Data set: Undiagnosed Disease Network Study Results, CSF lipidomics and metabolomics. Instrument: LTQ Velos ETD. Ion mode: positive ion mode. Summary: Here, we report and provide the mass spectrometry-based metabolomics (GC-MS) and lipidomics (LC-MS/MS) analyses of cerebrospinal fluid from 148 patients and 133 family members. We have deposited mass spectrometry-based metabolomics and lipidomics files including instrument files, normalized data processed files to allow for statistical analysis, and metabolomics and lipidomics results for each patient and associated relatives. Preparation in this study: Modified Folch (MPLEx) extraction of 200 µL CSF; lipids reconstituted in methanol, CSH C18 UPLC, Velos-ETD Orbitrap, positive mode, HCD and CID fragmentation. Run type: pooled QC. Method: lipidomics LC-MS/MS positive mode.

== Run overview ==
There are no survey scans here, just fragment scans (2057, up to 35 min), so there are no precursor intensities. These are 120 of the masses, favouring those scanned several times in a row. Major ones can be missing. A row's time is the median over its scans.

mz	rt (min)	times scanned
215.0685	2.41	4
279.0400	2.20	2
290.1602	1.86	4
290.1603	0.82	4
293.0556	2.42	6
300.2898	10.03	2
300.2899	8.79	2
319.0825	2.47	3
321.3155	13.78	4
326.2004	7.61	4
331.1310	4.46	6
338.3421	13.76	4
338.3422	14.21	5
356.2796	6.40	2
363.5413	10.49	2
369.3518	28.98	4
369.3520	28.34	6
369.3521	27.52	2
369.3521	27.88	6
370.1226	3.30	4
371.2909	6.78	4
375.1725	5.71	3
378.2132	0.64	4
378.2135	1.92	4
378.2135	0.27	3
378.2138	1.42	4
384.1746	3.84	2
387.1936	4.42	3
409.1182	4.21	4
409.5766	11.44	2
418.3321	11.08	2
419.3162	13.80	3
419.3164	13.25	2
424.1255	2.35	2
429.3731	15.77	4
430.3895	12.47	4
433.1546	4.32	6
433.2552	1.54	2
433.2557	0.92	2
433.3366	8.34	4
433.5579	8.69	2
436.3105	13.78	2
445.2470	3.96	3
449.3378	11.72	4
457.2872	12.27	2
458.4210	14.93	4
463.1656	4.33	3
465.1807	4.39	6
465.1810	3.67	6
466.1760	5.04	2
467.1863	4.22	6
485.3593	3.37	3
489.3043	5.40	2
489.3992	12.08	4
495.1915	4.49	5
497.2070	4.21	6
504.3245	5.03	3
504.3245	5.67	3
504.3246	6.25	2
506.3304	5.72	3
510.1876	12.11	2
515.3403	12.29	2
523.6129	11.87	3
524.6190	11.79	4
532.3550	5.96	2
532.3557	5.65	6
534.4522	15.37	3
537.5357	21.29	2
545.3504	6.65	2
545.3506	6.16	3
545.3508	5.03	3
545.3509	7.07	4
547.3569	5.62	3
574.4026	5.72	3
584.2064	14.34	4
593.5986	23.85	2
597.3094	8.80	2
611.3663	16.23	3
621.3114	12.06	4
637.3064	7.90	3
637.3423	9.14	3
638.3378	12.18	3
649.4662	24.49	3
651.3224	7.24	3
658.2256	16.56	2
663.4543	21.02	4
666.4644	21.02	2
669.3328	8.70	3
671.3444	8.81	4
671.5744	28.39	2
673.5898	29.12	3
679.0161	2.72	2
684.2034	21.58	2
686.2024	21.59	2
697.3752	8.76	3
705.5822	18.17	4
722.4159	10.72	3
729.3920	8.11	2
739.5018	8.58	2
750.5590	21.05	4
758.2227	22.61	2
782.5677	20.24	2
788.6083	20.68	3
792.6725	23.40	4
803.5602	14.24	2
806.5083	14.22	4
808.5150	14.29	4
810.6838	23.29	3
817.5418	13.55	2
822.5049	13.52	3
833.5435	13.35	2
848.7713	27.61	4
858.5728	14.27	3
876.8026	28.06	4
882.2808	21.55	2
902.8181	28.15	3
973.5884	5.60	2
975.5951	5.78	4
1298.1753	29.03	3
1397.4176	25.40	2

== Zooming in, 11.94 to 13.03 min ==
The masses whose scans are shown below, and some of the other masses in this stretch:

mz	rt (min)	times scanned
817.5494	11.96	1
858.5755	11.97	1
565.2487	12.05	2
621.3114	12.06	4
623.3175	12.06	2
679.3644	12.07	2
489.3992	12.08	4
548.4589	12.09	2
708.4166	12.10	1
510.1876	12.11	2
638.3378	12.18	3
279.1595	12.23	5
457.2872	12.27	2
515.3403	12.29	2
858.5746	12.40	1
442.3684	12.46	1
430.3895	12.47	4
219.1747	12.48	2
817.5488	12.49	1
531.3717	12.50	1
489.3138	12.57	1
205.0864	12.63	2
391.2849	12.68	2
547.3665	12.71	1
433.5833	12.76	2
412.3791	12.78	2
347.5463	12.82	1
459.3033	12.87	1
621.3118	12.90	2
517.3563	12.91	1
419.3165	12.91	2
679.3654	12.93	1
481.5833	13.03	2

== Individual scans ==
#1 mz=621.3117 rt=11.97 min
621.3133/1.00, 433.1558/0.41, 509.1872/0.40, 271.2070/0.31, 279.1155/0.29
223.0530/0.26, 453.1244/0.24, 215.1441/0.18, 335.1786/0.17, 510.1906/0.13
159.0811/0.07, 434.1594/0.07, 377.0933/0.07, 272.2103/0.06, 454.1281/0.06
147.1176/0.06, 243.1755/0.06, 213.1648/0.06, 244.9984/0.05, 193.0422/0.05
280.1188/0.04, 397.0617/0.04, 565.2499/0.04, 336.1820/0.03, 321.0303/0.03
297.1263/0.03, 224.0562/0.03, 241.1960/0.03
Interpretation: C33H51O7P2+; most likely C33H50O7P2 as [M+H]+. No structure assigned. (p = 0.95). Class: Benzene and substituted derivatives.
Assigned peaks:
  621.3133: C33H51O7P2+ (precursor)
  565.2499: C29H43O7P2+ loss of C4H8
  509.1872: C25H35O7P2+ loss of C8H16
  453.1244: C21H27O7P2+ loss of C12H24
  433.1558: C19H31O7P2+ loss of C14H20
  397.0617: C17H19O7P2+
  377.0933: C15H23O7P2+
  335.1786: C19H28O3P+
  321.0303: C11H15O7P2+
  297.1263: C15H22O4P+
  279.1155: C15H20O3P+
  271.2070: C19H27O+
  244.9984: C5H11O7P2+
  243.1755: C17H23O+
  241.1960: C18H25+
  223.0530: C11H12O3P+
  215.1441: C15H19O+
  213.1648: C16H21+
  159.0811: C11H11O+
  147.1176: C11H15+

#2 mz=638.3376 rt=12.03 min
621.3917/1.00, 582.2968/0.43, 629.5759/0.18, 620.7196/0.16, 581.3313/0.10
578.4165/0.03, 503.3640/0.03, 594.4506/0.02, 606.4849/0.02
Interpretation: Best ion formula, uncertain: C33H54NO7P2+. This ion alone may not settle the call. Some main peaks are unassigned, so the spectrum may be mixed.

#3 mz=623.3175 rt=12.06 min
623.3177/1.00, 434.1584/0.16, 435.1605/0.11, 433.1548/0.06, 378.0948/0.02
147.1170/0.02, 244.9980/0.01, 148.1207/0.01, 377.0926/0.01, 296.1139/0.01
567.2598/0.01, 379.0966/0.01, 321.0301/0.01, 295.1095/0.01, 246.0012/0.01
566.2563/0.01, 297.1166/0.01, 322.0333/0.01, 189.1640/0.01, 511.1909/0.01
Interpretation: Best ion formula, uncertain: C33H51O7P2+. What was isolated is the M+2 isotope of that ion.

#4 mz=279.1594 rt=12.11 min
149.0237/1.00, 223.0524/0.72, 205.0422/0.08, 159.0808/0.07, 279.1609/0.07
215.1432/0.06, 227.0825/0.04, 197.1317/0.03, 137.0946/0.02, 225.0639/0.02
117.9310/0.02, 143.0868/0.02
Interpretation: C16H23O4+; most likely C16H22O4 as [M+H]+. No structure assigned. (p = 0.99). Class: Benzene and substituted derivatives.
Assigned peaks:
  279.1609: C16H23O4+ (precursor)
  215.1432: C15H19O+ loss of CH2O2 + H2O
  159.0808: C11H11O+ loss of C5H12O3
  149.0237: C8H5O3+ loss of C8H18O

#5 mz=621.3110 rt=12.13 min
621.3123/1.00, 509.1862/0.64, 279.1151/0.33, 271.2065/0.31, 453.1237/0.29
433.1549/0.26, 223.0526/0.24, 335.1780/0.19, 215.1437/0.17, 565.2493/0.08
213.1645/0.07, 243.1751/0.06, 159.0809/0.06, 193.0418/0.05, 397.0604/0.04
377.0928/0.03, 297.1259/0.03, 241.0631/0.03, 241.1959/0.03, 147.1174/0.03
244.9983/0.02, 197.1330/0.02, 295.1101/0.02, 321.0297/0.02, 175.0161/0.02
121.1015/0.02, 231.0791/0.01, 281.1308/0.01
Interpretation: C33H51O7P2+; most likely C33H50O7P2 as [M+H]+. No structure assigned. (p = 0.96). Class: Benzene and substituted derivatives.
Assigned peaks:
  621.3123: C33H51O7P2+ (precursor)
  565.2493: C29H43O7P2+ loss of C4H8
  509.1862: C25H35O7P2+ loss of C8H16
  453.1237: C21H27O7P2+ loss of C12H24
  433.1549: C19H31O7P2+ loss of C14H20
  397.0604: C17H19O7P2+
  377.0928: C15H23O7P2+
  335.1780: C19H28O3P+
  297.1259: C15H22O4P+
  279.1151: C15H20O3P+
  271.2065: C19H27O+
  243.1751: C17H23O+
  241.1959: C18H25+
  241.0631: C11H14O4P+
  223.0526: C11H12O3P+
  215.1437: C15H19O+
  213.1645: C16H21+
  159.0809: C11H11O+
  147.1174: C11H15+

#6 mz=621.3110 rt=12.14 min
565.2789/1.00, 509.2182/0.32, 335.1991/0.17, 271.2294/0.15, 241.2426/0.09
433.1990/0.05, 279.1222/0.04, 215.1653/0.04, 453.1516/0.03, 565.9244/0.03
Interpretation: The ion is C33H51O7P2+. A better scan would help confirm this.

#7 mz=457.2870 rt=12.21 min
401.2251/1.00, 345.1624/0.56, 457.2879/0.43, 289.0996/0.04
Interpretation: C28H42O3P+; most likely C28H41O3P as [M+H]+. No structure assigned. (p = 0.71).
Ranked candidates for C28H41O3P [M+H]+:
  CC(C)(C)c1cc(C(C)(C)C)c2op(O)oc3c(C(C)(C)C)cc(C(C)(C)C)cc3c2c1 0.27
  something else 0.73
Assigned peaks:
  457.2879: C28H42O3P+ (precursor)
  401.2251: C24H34O3P+ loss of C4H8
  345.1624: C20H26O3P+ loss of C8H16

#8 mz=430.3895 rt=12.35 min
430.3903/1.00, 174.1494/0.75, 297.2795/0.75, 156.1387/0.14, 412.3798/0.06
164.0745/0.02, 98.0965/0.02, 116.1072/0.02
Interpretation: C25H52NO4+; most likely C25H51NO4 as [M+H]+. No structure assigned. (p = 0.98). Class: Fatty Acyls.
Ranked candidates for C25H51NO4 [M+H]+:
  CCCCCCCCCCCCCCCC(=O)OC(C)CN(CC(C)O)CC(C)O (in silico) 0.17
  something else 0.83
Assigned peaks:
  430.3903: C25H52NO4+ (precursor)
  412.3798: C25H50NO3+ loss of H2O
  297.2795: C19H37O2+ loss of C6H15NO2
  174.1494: C9H20NO2+
  156.1387: C9H18NO+

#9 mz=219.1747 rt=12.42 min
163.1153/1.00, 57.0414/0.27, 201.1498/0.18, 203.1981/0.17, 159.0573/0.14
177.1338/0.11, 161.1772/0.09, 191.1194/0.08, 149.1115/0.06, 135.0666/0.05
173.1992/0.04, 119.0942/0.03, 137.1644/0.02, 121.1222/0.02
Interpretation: The ion is C15H23O+. A better scan would help confirm this.

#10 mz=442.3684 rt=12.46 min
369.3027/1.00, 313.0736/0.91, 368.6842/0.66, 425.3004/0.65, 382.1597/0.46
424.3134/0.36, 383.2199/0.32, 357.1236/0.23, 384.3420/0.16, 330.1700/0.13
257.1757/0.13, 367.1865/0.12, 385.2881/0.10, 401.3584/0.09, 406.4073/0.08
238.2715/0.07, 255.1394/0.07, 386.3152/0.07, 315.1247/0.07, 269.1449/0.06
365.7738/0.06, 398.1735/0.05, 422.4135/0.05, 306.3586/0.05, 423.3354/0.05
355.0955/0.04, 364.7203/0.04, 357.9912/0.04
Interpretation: Best ion formula, uncertain: C29H48NO2+. Some main peaks are unassigned, so the spectrum may be mixed.

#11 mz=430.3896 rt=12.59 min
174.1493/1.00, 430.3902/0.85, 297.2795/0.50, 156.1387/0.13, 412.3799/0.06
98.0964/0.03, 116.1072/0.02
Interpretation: C25H52NO4+; most likely C25H51NO4 as [M+H]+. No structure assigned. (p = 0.98). Class: Fatty Acyls.
Ranked candidates for C25H51NO4 [M+H]+:
  CCCCCCCCCCCCCCCC(=O)OC(C)CN(CC(C)O)CC(C)O (in silico) 0.17
  something else 0.83
Assigned peaks:
  430.3902: C25H52NO4+ (precursor)
  412.3799: C25H50NO3+ loss of H2O
  297.2795: C19H37O2+ loss of C6H15NO2
  174.1493: C9H20NO2+
  156.1387: C9H18NO+

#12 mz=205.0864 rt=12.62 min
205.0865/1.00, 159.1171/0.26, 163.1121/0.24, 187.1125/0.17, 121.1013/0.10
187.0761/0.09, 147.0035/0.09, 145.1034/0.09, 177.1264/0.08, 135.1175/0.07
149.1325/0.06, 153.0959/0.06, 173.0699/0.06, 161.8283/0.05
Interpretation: Best ion formula, uncertain: C12H13O3+. A better scan would help confirm this.

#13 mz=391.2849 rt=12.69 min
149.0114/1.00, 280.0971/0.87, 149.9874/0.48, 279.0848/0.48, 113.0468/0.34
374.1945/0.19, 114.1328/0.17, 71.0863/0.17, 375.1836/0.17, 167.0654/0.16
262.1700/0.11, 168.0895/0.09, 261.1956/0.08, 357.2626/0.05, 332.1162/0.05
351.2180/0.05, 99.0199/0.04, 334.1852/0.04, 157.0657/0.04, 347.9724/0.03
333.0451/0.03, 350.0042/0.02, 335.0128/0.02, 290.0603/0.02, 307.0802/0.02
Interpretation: Best ion formula, uncertain: C24H39O4+. Some main peaks are unassigned, so the spectrum may be mixed.

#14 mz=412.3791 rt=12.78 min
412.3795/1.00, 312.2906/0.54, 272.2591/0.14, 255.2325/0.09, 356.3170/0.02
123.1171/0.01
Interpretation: C25H50NO3+; most likely C25H49NO3 as [M+H]+. No structure assigned. (p = 0.88). Class: Fatty Acyls.
Ranked candidates for C25H49NO3 [M+H]+:
  CCCCCCCCCCCCCC(=O)OCCN1C(C)(C)CC(O)CC1(C)C (in silico) 0.18
  something else 0.82
Assigned peaks:
  412.3795: C25H50NO3+ (precursor)
  356.3170: C21H42NO3+ loss of C4H8
  312.2906: C19H38NO2+ loss of C6H12O
  272.2591: C16H34NO2+ loss of C9H16O
  255.2325: C16H31O2+ loss of C9H19NO

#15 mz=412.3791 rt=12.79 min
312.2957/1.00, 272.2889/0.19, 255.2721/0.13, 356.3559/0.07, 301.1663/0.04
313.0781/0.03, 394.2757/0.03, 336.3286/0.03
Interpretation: Best ion formula, uncertain: C25H50NO3+.

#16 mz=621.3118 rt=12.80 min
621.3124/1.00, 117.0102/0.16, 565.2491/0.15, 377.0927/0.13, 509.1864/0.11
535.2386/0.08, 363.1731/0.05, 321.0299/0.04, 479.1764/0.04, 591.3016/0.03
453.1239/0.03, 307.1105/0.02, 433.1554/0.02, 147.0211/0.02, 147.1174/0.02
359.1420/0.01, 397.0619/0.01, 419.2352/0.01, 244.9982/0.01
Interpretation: C33H51O7P2+; most likely C33H50O7P2 as [M+H]+. No structure assigned. A better scan would help confirm this. (p = 0.88).
Ranked candidates for C33H50O7P2 [M+H]+:
  CC(C)(C)c1ccc(OP2OCC3(CO2)COP(=O)(Oc2ccc(C(C)(C)C)cc2C(C)(C)C)OC3)c(C(C)(C)C)c1 0.29
  CC(C)(C)c1ccc(OP2(=O)OCC3(CO2)COP(=O)(c2ccc(C(C)(C)C)cc2C(C)(C)C)OC3)c(C(C)(C)C)c1 (in silico) 0.03
  something else 0.68
Assigned peaks:
  621.3124: C33H51O7P2+ (precursor)
  591.3016: C32H49O6P2+ loss of CH2O
  565.2491: C29H43O7P2+ loss of C4H8
  535.2386: C28H41O6P2+ loss of C5H10O
  509.1864: C25H35O7P2+ loss of C8H16
  479.1764: C24H33O6P2+ loss of C9H18O
  453.1239: C21H27O7P2+ loss of C12H24
  433.1554: C19H31O7P2+ loss of C14H20
  397.0619: C17H19O7P2+
  377.0927: C15H23O7P2+
  363.1731: C20H28O4P+
  359.1420: C20H24O4P+
  321.0299: C11H15O7P2+
  307.1105: C16H20O4P+
  147.1174: C11H15+
  147.0211: C5H8O3P+

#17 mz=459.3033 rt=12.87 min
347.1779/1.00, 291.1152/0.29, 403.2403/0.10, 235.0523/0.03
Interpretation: Best ion formula, uncertain: C28H44O3P+. (p = 0.78). Class: Benzene and substituted derivatives.
Ranked candidates for C28H43O3P [M+H]+:
  bis(2,4-ditert-butylphenyl) hydrogen phosphite, CC(C)(C)c1ccc(OP(O)Oc2ccc(C(C)(C)C)cc2C(C)(C)C)c(C(C)(C)C)c1 0.45
  something else 0.55
Assigned peaks:
  403.2403: C24H36O3P+ loss of C4H8
  347.1779: C20H28O3P+ loss of C8H16
  291.1152: C16H20O3P+ loss of C12H24

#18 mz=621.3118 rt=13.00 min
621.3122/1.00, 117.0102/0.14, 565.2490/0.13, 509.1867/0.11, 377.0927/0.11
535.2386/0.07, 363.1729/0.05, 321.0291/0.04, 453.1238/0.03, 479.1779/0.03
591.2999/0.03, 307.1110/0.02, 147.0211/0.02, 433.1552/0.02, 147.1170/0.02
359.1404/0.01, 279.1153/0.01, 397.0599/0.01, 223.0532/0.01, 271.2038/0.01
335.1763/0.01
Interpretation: C33H51O7P2+; most likely C33H50O7P2 as [M+H]+. No structure assigned. A better scan would help confirm this. (p = 0.78).
Ranked candidates for C33H50O7P2 [M+H]+:
  CC(C)(C)c1ccc(OP2OCC3(CO2)COP(=O)(Oc2ccc(C(C)(C)C)cc2C(C)(C)C)OC3)c(C(C)(C)C)c1 0.26
  CC(C)(C)c1ccc(OP2(=O)OCC3(CO2)COP(=O)(c2ccc(C(C)(C)C)cc2C(C)(C)C)OC3)c(C(C)(C)C)c1 (in silico) 0.03
  something else 0.71
Assigned peaks:
  621.3122: C33H51O7P2+ (precursor)
  591.2999: C32H49O6P2+ loss of CH2O
  565.2490: C29H43O7P2+ loss of C4H8
  535.2386: C28H41O6P2+ loss of C5H10O
  509.1867: C25H35O7P2+ loss of C8H16
  453.1238: C21H27O7P2+ loss of C12H24
  433.1552: C19H31O7P2+ loss of C14H20
  397.0599: C17H19O7P2+
  377.0927: C15H23O7P2+
  363.1729: C20H28O4P+
  321.0291: C11H15O7P2+
  307.1110: C16H20O4P+
  279.1153: C15H20O3P+
  223.0532: C11H12O3P+
  147.1170: C11H15+
  147.0211: C5H8O3P+

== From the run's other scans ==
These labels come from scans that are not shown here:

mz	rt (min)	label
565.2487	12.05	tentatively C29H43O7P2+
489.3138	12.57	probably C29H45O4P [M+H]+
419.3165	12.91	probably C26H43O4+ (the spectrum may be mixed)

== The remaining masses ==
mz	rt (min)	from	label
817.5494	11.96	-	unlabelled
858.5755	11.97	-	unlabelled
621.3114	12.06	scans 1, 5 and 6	probably C33H50O7P2 [M+H]+
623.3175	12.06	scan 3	perhaps an isotope peak of C33H51O7P2+
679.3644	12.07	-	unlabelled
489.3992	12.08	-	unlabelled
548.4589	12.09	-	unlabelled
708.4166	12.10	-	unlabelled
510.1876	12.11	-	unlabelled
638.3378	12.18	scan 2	tentatively C33H54NO7P2+ (the spectrum may be mixed)
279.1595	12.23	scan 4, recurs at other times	probably C16H22O4 [M+H]+ (perhaps background, or a peak's tail)
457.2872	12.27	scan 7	probably C28H41O3P [M+H]+
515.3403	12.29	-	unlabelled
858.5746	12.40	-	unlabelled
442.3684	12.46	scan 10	tentatively C29H48NO2+ (the spectrum may be mixed)
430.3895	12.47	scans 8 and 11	probably C25H51NO4 [M+H]+
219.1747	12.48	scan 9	probably C15H23O+
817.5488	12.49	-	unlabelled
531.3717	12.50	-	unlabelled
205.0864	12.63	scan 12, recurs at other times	tentatively C12H13O3+ (perhaps background, or a peak's tail)
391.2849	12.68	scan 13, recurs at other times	tentatively C24H39O4+ (the spectrum may be mixed) (perhaps background, or a peak's tail)
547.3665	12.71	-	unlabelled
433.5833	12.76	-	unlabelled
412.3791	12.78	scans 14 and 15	probably C25H49NO3 [M+H]+
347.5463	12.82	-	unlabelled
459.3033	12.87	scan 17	tentatively C28H44O3P+
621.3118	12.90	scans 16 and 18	probably C33H50O7P2 [M+H]+
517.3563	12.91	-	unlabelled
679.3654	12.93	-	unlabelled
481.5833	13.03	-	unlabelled